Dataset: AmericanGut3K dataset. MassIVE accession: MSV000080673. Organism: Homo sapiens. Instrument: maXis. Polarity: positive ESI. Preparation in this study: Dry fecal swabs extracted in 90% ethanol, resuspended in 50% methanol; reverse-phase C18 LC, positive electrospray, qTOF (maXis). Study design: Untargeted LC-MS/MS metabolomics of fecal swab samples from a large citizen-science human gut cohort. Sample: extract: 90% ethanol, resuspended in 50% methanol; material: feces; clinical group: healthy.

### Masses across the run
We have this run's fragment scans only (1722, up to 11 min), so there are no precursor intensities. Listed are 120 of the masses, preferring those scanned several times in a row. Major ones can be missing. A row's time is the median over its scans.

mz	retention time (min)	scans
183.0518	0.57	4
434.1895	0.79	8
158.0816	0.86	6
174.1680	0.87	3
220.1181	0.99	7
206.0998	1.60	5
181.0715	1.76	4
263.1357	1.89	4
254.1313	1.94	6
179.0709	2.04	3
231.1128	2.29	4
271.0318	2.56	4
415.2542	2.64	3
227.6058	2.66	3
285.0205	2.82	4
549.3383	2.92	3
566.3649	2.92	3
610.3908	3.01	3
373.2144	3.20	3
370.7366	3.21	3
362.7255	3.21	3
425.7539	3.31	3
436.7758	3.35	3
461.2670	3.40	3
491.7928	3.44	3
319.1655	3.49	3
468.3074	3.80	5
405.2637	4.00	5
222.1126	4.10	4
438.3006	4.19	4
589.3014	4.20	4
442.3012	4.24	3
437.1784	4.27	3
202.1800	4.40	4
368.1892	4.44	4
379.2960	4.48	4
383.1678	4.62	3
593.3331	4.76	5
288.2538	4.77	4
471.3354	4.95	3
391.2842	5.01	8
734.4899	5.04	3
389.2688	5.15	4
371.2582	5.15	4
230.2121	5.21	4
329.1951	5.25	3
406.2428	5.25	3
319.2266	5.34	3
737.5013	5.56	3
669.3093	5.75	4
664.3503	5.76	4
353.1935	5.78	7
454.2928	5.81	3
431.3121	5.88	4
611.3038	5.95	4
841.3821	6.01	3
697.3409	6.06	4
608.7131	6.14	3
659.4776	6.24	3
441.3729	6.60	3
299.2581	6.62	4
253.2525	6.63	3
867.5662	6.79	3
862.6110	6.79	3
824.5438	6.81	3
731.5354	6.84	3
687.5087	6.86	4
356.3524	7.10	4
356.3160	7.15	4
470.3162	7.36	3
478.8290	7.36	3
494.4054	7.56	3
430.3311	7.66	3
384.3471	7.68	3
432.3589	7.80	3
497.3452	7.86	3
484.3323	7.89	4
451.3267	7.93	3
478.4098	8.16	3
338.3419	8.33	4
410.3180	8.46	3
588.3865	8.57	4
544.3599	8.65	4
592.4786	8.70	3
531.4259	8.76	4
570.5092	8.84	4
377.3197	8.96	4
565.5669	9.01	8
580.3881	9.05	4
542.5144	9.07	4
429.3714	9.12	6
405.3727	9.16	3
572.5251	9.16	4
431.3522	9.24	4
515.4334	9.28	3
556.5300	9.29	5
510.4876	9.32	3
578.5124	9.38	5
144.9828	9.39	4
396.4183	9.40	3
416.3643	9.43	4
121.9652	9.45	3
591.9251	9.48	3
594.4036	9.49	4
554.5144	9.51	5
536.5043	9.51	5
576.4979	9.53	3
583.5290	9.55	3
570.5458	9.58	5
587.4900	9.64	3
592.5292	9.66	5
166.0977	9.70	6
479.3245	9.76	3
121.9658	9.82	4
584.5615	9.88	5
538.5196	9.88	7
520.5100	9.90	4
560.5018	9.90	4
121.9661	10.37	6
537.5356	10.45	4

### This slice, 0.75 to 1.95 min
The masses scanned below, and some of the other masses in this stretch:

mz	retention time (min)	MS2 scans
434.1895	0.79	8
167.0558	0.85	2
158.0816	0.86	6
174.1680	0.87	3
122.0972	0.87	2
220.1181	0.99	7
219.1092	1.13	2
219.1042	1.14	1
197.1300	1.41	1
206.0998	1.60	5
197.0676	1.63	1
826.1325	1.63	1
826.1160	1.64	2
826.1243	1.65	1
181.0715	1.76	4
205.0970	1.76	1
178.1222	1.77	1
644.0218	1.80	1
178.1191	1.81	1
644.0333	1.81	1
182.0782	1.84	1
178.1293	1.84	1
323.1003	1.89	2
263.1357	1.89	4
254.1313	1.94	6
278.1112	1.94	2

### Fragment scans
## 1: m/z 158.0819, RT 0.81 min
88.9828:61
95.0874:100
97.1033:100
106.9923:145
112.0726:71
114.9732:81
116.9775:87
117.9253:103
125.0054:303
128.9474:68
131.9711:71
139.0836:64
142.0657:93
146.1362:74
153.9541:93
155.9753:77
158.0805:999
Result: Tentative composition C7H12NO3+. This scan alone may not settle the call.

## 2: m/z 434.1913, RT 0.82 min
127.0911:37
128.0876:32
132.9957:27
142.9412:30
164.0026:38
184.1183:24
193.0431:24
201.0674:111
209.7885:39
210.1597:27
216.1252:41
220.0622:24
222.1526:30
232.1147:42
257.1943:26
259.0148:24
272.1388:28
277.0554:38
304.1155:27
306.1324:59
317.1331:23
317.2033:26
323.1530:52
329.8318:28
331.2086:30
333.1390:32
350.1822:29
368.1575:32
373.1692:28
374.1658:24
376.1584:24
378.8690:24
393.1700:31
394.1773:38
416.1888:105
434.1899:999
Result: Tentative composition C25H28N3O2S+. This scan alone may not settle the call.

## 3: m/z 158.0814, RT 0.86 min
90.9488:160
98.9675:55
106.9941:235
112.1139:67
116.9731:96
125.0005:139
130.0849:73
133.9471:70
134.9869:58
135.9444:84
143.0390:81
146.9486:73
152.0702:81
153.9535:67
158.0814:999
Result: Tentative composition C7H12NO3+. This scan alone may not settle the call.

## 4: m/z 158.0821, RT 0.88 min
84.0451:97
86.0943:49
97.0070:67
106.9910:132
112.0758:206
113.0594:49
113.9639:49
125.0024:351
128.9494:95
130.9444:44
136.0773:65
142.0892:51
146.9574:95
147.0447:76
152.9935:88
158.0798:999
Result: Losses from the precursor: CH3NO to 113.0594, CH2O2 to 112.0758. Low-mass fragments fit 113.0594 C6H9O2+, 112.0758 C6H10NO+. No formula scored well. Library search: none.

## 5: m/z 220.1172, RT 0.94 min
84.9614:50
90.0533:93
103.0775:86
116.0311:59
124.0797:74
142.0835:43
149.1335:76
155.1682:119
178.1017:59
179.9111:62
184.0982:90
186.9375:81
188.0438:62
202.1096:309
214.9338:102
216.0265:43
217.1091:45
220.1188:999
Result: Tentative composition C9H18NO5+.

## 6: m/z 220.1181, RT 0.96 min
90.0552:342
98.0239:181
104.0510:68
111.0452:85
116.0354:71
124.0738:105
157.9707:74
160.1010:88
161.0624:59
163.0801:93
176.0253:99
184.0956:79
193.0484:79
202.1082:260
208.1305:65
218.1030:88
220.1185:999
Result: Losses from the precursor: H2O to 202.1082, 2 H2O to 184.0956. [M+H]+ of C9H17NO5; a weak lead is pantothenic acid, CC(C)(CO)C(O)C(=O)NCCC(=O)O or something close to it.

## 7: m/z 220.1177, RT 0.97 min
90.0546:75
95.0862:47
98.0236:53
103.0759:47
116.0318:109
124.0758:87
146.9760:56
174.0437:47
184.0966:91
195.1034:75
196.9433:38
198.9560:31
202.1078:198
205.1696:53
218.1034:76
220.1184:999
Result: Losses from the precursor: H2O to 202.1078, 2 H2O to 184.0966. [M+H]+ of C9H17NO5; a weak lead is pantothenic acid, CC(C)(CO)C(O)C(=O)NCCC(=O)O or something close to it. Estimated probability 0.55.
Ranked candidates for C9H17NO5 [M+H]+:
pantothenic acid, CC(C)(CO)C(O)C(=O)NCCC(=O)O, p=0.33
none of these, p=0.67

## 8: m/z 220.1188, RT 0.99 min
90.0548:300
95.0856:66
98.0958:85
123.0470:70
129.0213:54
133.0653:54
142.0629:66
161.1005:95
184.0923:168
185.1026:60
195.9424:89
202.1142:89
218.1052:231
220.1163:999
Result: Composition C9H18NO5+; not identified further. This scan alone may not settle the call.

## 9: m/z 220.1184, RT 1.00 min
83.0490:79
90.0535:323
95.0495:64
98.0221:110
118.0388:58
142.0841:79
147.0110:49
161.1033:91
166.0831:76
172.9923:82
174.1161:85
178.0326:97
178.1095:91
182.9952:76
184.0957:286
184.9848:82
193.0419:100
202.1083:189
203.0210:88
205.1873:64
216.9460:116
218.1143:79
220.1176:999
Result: Losses from the precursor: H2O to 202.1083. Composition C9H18NO5+; not identified further.

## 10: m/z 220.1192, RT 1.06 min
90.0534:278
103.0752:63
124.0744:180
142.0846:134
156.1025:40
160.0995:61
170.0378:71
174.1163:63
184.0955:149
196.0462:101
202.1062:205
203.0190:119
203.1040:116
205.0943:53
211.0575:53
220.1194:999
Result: Losses from the precursor: CH2O2 + H2O to 156.1025. Low-mass fragments fit 103.0752 C5H11O2+. No formula scored well. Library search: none.

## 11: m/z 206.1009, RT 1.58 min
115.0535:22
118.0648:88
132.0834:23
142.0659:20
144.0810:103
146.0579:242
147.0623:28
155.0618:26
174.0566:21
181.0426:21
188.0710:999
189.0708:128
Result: [M+H]+ of C11H12N2O2; best candidate, uncertain: Tryptophan, NC(Cc1c[nH]c2ccccc12)C(=O)O. What was isolated is the M+1 isotope of that ion. Estimated probability 0.67.

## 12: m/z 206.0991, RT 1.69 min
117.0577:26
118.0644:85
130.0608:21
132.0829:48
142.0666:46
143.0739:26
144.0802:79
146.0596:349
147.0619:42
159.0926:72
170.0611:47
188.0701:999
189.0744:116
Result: Low-mass fragments fit 144.0802 C10H10N+, 118.0644 C8H8N+. No formula scored well. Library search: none.

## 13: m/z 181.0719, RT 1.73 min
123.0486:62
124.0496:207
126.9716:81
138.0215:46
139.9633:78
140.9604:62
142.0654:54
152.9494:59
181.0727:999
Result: [M+H]+ of C7H8N4O2; best candidate, uncertain: Theophylline, Cn1c(=O)c2[nH]cnc2n(C)c1=O.

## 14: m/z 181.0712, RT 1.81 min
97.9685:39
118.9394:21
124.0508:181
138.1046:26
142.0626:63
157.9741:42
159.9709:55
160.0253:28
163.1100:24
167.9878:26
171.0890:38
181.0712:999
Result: Composition C7H9N4O2+; not identified further. This scan alone may not settle the call.

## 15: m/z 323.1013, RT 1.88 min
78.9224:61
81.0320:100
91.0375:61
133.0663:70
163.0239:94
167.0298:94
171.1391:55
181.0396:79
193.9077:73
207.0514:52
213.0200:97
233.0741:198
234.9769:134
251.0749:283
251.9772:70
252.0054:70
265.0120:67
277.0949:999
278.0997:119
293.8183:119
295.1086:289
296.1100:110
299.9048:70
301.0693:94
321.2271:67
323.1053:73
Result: Losses from the precursor: CH2O2 to 277.0949. Tentative composition C18H15N2O4+. This scan alone may not settle the call.

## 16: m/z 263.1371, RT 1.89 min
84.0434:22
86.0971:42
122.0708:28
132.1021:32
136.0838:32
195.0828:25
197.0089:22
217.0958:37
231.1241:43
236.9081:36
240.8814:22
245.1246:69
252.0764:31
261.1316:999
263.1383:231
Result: Tentative composition C12H20N2NaO3+. This ion alone may not settle the call.

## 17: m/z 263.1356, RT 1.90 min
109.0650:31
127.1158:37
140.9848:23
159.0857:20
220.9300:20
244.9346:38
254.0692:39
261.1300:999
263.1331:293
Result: Tentative composition C12H20N2NaO3+. This ion alone may not settle the call.

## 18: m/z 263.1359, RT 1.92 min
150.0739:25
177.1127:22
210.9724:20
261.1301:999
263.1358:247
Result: Tentative composition C12H20N2NaO3+. This ion alone may not settle the call.

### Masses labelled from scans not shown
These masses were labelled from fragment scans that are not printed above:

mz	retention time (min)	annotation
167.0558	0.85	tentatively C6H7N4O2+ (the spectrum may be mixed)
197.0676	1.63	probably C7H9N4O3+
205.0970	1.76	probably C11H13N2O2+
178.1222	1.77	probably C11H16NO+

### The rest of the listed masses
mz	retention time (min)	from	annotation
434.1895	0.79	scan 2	tentatively C25H28N3O2S+
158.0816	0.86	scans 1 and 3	tentatively C7H12NO3+
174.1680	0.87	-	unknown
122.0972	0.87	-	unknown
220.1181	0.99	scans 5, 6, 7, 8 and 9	tentatively pantothenic acid or an isomer, C9H17NO5 [M+H]+
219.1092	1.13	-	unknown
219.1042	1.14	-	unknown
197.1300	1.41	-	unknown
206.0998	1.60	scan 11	perhaps an isotope peak of C11H13N2O2+
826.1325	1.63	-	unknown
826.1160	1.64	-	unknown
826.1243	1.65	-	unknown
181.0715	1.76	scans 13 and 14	tentatively Theophylline, C7H8N4O2 [M+H]+
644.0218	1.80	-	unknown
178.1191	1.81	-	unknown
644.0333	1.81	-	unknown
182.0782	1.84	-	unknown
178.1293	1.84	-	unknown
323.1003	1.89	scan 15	tentatively C18H15N2O4+
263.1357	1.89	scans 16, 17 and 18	tentatively C12H20N2NaO3+
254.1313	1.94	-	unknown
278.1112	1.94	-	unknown